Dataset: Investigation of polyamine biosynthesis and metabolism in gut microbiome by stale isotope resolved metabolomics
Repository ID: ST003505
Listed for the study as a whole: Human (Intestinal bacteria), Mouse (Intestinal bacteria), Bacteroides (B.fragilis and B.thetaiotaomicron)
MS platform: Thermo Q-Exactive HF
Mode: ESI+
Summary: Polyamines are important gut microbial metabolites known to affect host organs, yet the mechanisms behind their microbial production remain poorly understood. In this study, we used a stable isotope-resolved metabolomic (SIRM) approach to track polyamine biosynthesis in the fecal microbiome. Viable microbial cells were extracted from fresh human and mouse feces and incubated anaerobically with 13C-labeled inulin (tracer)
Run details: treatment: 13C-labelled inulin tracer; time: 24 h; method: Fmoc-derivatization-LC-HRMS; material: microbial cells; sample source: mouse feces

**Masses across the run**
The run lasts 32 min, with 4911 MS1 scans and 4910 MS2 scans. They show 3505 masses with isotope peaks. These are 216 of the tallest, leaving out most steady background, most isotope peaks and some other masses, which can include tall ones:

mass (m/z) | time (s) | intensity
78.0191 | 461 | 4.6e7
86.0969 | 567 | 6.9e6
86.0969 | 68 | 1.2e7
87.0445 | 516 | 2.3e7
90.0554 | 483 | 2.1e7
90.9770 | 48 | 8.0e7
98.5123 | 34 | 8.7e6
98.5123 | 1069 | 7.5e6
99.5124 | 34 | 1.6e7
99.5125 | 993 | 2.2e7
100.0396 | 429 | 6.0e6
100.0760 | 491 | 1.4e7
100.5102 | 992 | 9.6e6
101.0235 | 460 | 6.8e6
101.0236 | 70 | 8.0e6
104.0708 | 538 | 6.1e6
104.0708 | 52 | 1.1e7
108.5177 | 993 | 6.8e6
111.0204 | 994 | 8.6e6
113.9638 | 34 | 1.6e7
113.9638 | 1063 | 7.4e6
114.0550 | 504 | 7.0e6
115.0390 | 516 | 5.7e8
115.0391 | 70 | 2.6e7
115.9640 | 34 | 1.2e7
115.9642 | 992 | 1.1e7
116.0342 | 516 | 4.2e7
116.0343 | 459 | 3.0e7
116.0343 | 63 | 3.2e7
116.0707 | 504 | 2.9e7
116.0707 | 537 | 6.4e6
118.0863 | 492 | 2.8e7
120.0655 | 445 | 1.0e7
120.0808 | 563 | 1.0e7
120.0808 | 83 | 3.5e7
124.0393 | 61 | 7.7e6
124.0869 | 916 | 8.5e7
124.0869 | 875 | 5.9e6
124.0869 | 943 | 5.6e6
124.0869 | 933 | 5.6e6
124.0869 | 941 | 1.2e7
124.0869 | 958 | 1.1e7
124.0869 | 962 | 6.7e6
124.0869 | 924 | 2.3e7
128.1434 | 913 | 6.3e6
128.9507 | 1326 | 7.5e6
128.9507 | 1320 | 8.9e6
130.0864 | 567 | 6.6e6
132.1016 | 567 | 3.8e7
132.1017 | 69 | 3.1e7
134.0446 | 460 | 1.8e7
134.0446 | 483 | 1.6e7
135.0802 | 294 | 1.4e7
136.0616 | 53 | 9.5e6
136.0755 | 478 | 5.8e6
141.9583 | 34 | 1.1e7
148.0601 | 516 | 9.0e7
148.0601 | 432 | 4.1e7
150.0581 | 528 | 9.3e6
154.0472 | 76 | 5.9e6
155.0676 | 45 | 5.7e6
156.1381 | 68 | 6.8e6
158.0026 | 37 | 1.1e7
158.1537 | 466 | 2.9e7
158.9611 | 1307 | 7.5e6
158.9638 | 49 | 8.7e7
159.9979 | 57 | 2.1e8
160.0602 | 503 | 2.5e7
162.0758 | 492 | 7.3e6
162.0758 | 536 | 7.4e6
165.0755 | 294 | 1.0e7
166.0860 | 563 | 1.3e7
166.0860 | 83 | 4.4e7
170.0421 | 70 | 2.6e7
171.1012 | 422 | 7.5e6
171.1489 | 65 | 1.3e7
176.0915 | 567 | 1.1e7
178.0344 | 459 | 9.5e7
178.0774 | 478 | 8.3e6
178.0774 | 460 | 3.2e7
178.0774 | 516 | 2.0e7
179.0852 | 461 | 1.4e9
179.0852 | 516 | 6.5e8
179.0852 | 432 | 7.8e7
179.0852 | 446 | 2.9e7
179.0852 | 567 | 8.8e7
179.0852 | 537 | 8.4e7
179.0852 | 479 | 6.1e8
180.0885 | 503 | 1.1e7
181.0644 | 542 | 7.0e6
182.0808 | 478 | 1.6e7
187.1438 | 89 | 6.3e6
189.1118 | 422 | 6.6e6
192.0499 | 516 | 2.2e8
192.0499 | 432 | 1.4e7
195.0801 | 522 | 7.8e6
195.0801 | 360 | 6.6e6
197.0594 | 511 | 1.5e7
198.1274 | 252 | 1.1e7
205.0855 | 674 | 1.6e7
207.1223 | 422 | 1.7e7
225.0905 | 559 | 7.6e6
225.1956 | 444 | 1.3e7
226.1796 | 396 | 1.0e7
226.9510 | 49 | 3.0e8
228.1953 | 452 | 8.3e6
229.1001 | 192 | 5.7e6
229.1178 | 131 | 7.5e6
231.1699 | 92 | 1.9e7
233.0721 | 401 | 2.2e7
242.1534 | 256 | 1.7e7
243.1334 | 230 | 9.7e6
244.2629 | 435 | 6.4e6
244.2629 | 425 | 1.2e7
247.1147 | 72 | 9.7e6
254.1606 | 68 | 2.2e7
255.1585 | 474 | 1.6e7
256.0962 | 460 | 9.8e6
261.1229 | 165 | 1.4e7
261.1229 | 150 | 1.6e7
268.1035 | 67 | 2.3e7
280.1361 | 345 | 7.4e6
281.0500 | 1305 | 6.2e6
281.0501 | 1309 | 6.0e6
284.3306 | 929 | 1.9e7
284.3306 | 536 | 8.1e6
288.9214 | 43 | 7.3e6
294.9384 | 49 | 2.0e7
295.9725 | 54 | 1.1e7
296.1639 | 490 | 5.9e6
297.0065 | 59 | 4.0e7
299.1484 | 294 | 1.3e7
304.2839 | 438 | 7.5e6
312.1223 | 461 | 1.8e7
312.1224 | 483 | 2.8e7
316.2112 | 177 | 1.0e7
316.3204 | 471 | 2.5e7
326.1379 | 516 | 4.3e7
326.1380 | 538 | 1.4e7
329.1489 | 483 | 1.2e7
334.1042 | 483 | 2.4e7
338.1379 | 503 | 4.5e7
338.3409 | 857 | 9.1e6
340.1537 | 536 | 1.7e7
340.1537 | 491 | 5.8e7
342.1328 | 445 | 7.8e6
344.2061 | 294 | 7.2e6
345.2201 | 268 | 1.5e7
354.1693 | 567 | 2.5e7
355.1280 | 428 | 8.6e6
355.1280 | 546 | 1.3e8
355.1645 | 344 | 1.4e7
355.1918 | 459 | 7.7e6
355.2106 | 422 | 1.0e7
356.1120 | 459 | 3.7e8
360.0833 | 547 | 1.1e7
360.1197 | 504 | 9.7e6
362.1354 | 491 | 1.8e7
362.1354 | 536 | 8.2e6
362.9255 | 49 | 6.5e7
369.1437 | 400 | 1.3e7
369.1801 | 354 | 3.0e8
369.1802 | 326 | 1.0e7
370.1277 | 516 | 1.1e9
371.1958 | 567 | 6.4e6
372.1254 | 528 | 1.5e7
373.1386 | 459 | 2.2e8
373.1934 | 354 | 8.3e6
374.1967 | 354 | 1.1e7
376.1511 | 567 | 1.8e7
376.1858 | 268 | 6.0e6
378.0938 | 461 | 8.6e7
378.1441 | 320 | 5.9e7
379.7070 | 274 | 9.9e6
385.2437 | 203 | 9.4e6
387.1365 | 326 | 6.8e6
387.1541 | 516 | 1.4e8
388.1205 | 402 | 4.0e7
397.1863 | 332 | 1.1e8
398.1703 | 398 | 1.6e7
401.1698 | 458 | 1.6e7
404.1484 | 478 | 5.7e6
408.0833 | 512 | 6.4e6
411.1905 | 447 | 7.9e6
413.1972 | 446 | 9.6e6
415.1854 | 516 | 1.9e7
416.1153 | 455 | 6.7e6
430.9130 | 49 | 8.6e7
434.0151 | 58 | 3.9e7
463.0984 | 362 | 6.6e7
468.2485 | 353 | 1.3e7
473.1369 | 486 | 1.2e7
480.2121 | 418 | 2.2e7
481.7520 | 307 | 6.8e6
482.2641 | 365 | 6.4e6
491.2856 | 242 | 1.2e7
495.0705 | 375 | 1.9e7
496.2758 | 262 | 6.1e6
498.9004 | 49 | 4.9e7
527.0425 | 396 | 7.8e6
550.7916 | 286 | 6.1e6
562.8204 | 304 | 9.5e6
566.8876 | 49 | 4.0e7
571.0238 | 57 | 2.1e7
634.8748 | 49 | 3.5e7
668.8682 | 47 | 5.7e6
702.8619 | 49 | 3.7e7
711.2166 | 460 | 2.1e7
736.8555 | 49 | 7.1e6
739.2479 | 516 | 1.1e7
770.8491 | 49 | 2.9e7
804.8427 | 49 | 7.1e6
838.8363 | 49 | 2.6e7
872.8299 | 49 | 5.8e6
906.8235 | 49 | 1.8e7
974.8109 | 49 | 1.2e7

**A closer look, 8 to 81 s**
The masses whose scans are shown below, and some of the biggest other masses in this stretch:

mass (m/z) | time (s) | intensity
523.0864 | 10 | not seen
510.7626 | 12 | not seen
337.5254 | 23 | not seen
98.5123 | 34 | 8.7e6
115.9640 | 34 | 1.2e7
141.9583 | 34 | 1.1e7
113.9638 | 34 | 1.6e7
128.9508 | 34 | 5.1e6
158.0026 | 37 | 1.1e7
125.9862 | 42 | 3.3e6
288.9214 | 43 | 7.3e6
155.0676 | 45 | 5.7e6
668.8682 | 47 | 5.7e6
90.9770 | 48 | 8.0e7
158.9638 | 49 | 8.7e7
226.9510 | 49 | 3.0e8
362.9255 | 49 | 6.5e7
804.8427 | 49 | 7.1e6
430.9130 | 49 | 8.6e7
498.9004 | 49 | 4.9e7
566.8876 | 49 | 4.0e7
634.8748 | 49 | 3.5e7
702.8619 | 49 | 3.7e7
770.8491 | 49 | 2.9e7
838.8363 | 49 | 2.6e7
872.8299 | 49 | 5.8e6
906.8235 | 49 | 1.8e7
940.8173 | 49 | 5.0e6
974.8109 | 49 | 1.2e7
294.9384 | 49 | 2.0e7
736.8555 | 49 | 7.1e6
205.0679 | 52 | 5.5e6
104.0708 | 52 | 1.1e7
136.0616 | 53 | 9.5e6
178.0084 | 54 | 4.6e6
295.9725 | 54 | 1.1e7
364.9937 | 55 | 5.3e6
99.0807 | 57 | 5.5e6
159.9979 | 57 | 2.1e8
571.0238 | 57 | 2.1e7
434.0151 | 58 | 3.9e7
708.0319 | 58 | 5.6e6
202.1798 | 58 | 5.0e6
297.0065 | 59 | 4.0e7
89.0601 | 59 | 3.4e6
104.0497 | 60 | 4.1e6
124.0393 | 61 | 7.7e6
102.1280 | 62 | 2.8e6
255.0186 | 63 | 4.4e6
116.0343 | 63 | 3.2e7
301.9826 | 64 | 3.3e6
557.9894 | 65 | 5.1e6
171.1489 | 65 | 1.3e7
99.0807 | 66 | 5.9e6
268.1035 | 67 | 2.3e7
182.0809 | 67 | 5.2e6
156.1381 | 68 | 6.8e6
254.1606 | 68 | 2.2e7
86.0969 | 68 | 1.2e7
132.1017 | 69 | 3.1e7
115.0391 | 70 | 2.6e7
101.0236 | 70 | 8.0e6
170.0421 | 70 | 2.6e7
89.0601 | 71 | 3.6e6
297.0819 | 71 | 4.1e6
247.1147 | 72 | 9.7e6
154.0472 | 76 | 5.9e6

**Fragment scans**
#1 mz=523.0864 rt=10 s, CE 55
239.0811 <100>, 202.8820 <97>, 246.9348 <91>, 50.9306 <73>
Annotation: Reads as inorganic or metal-containing ion.

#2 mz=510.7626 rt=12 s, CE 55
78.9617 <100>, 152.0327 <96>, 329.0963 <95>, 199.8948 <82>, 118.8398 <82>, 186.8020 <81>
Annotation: Reads as inorganic or metal-containing ion.

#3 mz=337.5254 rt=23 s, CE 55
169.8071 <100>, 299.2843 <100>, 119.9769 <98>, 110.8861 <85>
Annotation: Reads as inorganic or metal-containing ion.

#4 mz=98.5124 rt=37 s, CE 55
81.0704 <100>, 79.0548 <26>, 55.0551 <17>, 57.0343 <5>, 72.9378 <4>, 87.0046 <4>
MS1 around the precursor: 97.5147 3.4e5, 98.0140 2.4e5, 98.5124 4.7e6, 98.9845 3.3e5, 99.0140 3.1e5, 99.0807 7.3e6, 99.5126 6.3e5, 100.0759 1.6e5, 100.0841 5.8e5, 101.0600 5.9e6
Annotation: No confident match or formula. The spectrum may be mixed.

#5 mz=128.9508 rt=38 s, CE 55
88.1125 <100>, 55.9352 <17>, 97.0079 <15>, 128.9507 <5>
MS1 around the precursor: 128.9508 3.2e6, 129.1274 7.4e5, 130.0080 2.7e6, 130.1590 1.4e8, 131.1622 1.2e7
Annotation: Probably not a sample metabolite as such: iron adduct ion, FeC2H3NO2+.

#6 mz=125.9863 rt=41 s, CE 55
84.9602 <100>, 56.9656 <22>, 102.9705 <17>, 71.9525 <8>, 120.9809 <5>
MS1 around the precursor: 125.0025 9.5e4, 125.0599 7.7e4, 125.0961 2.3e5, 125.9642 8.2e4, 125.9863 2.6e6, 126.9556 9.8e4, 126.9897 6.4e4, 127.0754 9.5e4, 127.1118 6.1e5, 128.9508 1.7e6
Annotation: Probably not a sample metabolite as such: calcium adduct ion, CaC3H4NO2+.

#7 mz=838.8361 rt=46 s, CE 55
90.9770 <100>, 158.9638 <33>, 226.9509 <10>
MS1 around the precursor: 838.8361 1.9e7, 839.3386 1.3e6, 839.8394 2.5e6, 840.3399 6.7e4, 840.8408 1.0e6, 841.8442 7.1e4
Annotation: Reads as salt cluster ion.

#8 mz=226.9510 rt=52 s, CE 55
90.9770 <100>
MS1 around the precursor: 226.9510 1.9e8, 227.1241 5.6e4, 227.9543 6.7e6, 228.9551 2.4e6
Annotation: Reads as salt cluster ion.

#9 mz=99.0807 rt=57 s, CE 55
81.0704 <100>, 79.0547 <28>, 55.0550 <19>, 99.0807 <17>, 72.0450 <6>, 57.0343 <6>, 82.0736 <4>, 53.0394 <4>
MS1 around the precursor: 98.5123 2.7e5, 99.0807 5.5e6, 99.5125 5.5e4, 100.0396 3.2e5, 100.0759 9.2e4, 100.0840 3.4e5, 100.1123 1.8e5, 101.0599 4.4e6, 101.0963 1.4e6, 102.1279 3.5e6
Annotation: Ion C6H11O+, likely [M+H]+ of C6H10O; structure open.
Peak formulas, by exact mass: 53.0394 C4H5+; 55.0550 C4H7+; 57.0343 C3H5O+; 81.0704 C6H9+; 99.0807 precursor
Candidates for C6H10O [M+H]+, with the chance of each: Cyclohexanone, O=C1CCCCC1, p=0.25; 3-methylcyclopentanone, CC1CCC(=O)C1, p=0.08; 4-hexen-3-one, CC=CC(=O)CC, p=0.07; other, p=0.60

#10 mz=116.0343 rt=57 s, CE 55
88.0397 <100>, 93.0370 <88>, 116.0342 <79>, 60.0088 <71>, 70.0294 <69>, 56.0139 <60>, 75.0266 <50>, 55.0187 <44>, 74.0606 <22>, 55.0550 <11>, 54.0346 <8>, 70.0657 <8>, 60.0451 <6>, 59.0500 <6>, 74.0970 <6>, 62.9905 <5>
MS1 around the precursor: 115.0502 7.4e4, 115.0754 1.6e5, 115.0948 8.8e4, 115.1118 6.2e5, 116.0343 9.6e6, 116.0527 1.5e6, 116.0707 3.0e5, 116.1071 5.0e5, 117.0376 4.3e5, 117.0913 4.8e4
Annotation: Ion C4H6NO3+, likely [M+H]+ of C4H5NO3; structure open.
Peak formulas, by exact mass: 54.0346 C3H4N+; 55.0187 C3H3O+; 56.0139 C2H2NO+; 60.0088 CH2NO2+; 60.0451 C2H6NO+; 70.0294 C3H4NO+; 88.0397 C3H6NO2+; 116.0342 precursor
Candidates for C4H5NO3 [M+H]+, with the chance of each: N-Hydroxysuccinimide, O=C1CCC(=O)N1O, p=0.16; 5-hydroxyiminooxolan-2-one, O=C1CCC(=NO)O1, p=0.03; other, p=0.81

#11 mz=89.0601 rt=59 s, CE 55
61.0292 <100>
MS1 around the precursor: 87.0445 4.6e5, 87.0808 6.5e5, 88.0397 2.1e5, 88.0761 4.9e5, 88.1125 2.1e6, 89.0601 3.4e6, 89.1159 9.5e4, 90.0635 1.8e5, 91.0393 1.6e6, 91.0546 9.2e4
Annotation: Ion C4H9O2+, likely [M+H]+ of C4H8O2; structure open.
Peak formulas, by exact mass: 61.0292 C2H5O2+
Candidates for C4H8O2 [M+H]+, with the chance of each: Ethyl acetate, CCOC(C)=O, p=0.41; 2-methoxy-3-methyloxirane, COC1OC1C, p=0.05; 2-methyloxetan-2-ol, CC1(O)CCO1, p=0.04; other, p=0.50

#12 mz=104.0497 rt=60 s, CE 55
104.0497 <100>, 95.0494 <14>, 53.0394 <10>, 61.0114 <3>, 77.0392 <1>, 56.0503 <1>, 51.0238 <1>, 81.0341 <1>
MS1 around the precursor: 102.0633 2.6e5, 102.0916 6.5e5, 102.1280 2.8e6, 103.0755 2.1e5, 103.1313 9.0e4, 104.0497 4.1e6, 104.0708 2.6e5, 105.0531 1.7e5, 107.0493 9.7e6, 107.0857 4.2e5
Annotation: The ion is C7H6N+.

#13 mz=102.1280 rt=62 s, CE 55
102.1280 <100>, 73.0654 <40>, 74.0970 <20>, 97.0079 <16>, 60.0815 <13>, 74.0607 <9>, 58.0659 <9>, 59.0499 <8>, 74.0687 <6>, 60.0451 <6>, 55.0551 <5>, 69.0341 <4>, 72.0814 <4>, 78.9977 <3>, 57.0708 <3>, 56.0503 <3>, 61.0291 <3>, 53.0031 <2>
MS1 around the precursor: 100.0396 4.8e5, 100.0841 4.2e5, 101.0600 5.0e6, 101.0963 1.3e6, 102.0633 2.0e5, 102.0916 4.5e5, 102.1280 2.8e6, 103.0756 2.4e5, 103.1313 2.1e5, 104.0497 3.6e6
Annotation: Precursor loses C2H4 to 74.0970, C3H6 to 60.0815.

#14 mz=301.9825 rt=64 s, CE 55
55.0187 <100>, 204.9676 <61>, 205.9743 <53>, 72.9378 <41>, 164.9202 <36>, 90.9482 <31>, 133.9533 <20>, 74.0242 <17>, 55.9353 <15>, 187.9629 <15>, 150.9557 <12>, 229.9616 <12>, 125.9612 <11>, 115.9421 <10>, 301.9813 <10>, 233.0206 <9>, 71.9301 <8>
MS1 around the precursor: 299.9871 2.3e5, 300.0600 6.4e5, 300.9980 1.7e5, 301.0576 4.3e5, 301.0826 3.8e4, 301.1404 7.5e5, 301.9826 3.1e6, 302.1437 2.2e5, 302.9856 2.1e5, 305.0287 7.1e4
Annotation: Reads as inorganic or metal-containing ion.

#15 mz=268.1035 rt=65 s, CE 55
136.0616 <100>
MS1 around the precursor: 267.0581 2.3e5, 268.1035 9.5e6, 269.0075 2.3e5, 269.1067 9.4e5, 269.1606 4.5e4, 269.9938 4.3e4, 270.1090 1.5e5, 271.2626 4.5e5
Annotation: [M+H]+ of C10H13N5O4; best candidate, uncertain: Adenosine, Nc1ncnc2c1ncn2C1OC(CO)C(O)C1O.
Peak formulas, by exact mass: 136.0616 C5H6N5+
Candidates for C10H13N5O4 [M+H]+, with the chance of each: Adenosine, Nc1ncnc2c1ncn2C1OC(CO)C(O)C1O, p=0.52; 5-[(6-aminopurin-9-yl)methyl]oxolane-2,3,4-triol, Nc1ncnc2c1ncn2CC1OC(O)C(O)C1O, p=0.04; other, p=0.44

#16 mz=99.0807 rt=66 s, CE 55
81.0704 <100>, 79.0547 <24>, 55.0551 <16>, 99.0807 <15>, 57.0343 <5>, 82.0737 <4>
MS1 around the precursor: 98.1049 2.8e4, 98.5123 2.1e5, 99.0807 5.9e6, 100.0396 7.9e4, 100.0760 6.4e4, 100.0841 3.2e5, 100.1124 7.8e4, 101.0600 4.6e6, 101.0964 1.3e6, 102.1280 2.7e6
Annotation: Ion C6H11O+, likely [M+H]+ of C6H10O; structure open.
Peak formulas, by exact mass: 55.0551 C4H7+; 57.0343 C3H5O+; 81.0704 C6H9+; 99.0807 precursor
Candidates for C6H10O [M+H]+, with the chance of each: Cyclohexanone, O=C1CCCCC1, p=0.25; 3-methylcyclopentanone, CC1CCC(=O)C1, p=0.08; 4-hexen-3-one, CC=CC(=O)CC, p=0.07; other, p=0.60

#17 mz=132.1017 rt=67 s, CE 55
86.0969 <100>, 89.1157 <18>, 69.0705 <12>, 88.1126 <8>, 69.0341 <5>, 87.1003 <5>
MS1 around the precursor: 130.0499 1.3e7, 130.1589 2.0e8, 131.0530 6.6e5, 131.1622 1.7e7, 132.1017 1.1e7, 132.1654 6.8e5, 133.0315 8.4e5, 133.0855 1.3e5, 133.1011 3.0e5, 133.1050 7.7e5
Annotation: Tentatively Leucine, CC(C)CC(N)C(=O)O or a related isomer (C6H13NO2, [M+H]+). Likely class: Carboxylic acids and derivatives.
Peak formulas, by exact mass: 69.0341 C4H5O+; 69.0705 C5H9+; 86.0969 C5H12N+; 88.1126 C5H14N+

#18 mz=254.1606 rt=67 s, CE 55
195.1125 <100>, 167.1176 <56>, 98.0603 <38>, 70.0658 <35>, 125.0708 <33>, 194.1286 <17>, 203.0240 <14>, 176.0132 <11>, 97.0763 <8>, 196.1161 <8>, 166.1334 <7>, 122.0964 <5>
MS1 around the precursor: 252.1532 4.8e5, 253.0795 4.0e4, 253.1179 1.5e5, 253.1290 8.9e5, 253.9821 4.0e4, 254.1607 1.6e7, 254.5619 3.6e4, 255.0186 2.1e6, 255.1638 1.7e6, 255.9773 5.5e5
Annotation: Tentatively Verpacamide A, NC(N)=NCCCC1NC(=O)C2CCCN2C1=O or a related isomer (C11H19N5O2, [M+H]+). Likely class: Carboxylic acids and derivatives.
Peak formulas, by exact mass: 70.0658 C4H8N+; 97.0763 C5H9N2+; 98.0603 C5H8NO+; 122.0964 C8H12N+; 125.0708 C6H9N2O+; 166.1334 C9H16N3+; 167.1176 C9H15N2O+; 194.1286 C10H16N3O+; 195.1125 C10H15N2O2+

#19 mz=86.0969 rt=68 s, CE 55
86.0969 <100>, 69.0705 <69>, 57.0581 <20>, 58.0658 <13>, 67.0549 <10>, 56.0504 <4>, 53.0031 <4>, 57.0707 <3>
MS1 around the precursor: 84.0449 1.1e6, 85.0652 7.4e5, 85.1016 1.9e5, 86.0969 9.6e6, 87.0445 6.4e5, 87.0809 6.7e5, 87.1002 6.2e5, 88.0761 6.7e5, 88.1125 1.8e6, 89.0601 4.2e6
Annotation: Elutes with scan 17, which has this ion among its fragments, so it may be a piece formed before the scan. From this scan alone: Precursor loses NH3 to 69.0705, C2H4 to 58.0658.

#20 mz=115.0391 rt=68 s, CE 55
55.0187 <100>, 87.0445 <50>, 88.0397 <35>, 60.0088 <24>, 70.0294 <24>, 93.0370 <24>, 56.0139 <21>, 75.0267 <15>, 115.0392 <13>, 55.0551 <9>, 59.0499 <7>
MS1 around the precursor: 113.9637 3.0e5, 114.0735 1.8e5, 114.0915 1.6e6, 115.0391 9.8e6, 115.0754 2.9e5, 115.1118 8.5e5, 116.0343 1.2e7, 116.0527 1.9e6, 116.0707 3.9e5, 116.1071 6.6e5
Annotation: Tentative composition C5H7O3+. A better scan would help confirm this.
Peak formulas, by exact mass: 55.0187 C3H3O+; 59.0499 C3H7O+; 87.0445 C4H7O2+; 115.0392 precursor
Candidates for C5H8O4 [M+H-H2O]+, with the chance of each: 4-Methoxy-4-oxobutanoic acid, COC(=O)CCC(=O)O, p=0.13; Glutaric acid, O=C(O)CCCC(=O)O, p=0.04; other, p=0.83

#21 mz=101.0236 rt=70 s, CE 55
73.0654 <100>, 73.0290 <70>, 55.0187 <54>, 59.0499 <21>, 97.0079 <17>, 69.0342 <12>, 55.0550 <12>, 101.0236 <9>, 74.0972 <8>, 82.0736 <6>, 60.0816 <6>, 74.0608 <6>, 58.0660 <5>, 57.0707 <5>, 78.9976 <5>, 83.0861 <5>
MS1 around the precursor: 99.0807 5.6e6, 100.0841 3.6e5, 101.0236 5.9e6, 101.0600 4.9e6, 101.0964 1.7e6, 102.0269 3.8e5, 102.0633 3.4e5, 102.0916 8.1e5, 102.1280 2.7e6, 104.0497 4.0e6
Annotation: Precursor loses CO to 73.0290, CH2O2 to 55.0187. The spectrum may be mixed.

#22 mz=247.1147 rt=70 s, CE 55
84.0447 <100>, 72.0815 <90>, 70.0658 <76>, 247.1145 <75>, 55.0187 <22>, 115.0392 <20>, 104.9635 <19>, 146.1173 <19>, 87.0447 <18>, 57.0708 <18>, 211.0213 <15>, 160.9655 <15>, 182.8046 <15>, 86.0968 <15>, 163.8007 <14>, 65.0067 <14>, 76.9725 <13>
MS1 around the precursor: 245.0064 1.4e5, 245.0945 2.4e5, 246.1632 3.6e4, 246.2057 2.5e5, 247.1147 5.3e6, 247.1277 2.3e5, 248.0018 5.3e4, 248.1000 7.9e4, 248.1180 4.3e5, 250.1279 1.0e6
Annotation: No confident match or formula.

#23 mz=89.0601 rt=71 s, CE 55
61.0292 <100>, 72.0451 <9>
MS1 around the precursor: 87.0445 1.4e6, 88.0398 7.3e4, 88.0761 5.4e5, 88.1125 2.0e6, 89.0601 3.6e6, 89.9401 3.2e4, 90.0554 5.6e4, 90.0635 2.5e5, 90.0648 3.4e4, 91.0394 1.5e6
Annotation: Ion C4H9O2+, likely [M+H]+ of C4H8O2; structure open.
Peak formulas, by exact mass: 61.0292 C2H5O2+
Candidates for C4H8O2 [M+H]+, with the chance of each: Ethyl acetate, CCOC(C)=O, p=0.41; 2-methoxy-3-methyloxirane, COC1OC1C, p=0.05; 2-methyloxetan-2-ol, CC1(O)CCO1, p=0.04; other, p=0.50

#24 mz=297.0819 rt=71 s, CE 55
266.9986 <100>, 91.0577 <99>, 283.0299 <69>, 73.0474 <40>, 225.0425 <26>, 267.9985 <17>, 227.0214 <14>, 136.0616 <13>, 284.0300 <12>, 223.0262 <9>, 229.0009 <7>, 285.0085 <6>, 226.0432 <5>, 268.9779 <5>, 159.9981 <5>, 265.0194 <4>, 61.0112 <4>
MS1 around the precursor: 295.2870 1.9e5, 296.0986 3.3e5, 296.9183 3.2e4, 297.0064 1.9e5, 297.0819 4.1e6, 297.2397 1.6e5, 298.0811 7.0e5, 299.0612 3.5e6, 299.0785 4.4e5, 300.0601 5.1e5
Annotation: Reads as siloxane background ion.

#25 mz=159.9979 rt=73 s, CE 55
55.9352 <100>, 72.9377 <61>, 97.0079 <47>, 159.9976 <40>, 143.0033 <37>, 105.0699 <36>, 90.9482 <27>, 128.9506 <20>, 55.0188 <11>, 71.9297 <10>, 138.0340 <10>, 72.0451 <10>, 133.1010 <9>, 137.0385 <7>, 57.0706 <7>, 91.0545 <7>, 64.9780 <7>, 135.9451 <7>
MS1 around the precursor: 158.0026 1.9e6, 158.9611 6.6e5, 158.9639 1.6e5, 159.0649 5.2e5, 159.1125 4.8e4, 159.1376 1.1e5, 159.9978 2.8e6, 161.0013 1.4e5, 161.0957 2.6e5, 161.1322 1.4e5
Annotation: No annotation.

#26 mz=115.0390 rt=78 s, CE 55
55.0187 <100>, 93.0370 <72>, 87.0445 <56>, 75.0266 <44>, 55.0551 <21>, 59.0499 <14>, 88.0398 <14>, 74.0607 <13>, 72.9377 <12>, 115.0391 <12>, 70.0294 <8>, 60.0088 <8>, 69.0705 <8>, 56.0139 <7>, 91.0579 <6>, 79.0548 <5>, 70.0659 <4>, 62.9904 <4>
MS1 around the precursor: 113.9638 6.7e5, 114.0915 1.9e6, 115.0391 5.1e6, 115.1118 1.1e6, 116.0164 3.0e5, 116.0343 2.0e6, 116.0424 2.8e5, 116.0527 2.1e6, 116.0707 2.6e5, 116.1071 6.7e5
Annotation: Tentative composition C5H7O3+. A better scan would help confirm this.
Peak formulas, by exact mass: 55.0187 C3H3O+; 59.0499 C3H7O+; 87.0445 C4H7O2+; 115.0391 precursor
Candidates for C5H8O4 [M+H-H2O]+, with the chance of each: 4-Methoxy-4-oxobutanoic acid, COC(=O)CCC(=O)O, p=0.13; Glutaric acid, O=C(O)CCCC(=O)O, p=0.04; other, p=0.83

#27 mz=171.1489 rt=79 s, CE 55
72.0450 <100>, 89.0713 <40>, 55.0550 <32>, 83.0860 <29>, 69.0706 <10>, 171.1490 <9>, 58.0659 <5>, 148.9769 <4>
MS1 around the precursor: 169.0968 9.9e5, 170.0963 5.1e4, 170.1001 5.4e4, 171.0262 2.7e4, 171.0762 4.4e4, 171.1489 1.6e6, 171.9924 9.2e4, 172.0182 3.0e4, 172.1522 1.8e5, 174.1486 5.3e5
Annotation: Ion C9H19N2O+, likely [M+H]+ of C9H18N2O; structure open.
Peak formulas, by exact mass: 55.0550 C4H7+; 58.0659 C3H8N+; 69.0706 C5H9+; 72.0450 C3H6NO+; 83.0860 C6H11+; 89.0713 C3H9N2O+; 171.1490 precursor
Candidates for C9H18N2O [M+H]+, with the chance of each: 3-Cyclohexyl-1,1-dimethylurea, CN(C)C(=O)NC1CCCCC1, p=0.27; other, p=0.73

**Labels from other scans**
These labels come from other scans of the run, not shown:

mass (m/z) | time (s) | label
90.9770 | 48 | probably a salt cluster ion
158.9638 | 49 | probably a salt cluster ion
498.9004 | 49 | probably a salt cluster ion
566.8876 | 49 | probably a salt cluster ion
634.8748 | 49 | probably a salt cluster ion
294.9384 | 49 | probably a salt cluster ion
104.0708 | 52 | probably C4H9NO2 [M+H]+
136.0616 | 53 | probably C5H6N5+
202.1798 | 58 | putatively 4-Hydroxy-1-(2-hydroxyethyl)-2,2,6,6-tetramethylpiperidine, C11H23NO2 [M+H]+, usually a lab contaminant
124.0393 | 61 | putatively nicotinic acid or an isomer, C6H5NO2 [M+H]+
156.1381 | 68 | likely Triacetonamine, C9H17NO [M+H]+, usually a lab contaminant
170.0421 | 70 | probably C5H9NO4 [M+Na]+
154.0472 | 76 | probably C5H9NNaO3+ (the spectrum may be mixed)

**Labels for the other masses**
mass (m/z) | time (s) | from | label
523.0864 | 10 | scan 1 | probably an inorganic or metal-containing ion (not in the survey scan, so doubtful)
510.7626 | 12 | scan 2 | probably an inorganic or metal-containing ion (not in the survey scan, so doubtful)
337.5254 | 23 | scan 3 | probably an inorganic or metal-containing ion (not in the survey scan, so doubtful)
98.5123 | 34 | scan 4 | unlabelled
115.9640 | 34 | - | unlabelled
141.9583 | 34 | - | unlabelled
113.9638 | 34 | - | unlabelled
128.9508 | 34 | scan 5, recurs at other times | probably an iron adduct ion (perhaps background, or a peak's tail)
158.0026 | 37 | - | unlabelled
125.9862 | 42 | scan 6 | probably a calcium adduct ion
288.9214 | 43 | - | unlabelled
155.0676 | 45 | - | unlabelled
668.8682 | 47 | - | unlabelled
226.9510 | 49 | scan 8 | probably a salt cluster ion
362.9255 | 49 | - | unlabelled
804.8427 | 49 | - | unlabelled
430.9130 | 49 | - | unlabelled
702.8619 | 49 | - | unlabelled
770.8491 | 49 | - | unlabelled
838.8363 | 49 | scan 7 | probably a salt cluster ion
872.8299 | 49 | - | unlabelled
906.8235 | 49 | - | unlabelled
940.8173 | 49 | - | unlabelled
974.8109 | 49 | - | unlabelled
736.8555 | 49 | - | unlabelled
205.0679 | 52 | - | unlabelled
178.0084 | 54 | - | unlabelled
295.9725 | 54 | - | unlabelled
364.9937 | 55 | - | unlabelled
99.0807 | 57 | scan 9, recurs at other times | probably C6H10O [M+H]+ (perhaps background, or a peak's tail)
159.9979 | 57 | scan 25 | unlabelled
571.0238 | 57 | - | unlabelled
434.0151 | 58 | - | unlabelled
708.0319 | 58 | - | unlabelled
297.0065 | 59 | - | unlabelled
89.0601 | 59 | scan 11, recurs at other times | probably C4H8O2 [M+H]+ (perhaps background, or a peak's tail)
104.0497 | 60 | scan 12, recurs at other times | probably C7H6N+ (perhaps background, or a peak's tail)
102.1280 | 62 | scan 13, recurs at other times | unlabelled (perhaps background, or a peak's tail)
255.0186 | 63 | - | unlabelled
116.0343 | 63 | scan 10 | probably C4H5NO3 [M+H]+
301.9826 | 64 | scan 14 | probably an inorganic or metal-containing ion
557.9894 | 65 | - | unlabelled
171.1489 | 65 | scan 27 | probably C9H18N2O [M+H]+
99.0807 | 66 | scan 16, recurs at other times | probably C6H10O [M+H]+ (perhaps background, or a peak's tail)
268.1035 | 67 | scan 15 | tentatively Adenosine, C10H13N5O4 [M+H]+
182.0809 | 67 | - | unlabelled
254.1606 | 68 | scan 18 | tentatively Verpacamide A or an isomer, C11H19N5O2 [M+H]+
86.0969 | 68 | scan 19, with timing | probably an in-source fragment of the molecule that gives 132.1017 (tentatively Leucine or an isomer)
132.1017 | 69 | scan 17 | tentatively Leucine or an isomer, C6H13NO2 [M+H]+
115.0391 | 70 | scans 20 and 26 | tentatively C5H7O3+
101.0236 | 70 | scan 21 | unlabelled
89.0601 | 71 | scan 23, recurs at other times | probably C4H8O2 [M+H]+ (perhaps background, or a peak's tail)
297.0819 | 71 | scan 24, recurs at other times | probably a siloxane background ion (perhaps background, or a peak's tail)
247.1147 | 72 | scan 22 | unlabelled

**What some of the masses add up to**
- At 69 s, 2 masses probably come from one molecule, tentatively Leucine or an isomer (C6H13NO2): 132.1017 [M+H]+ and 86.0969 fragment.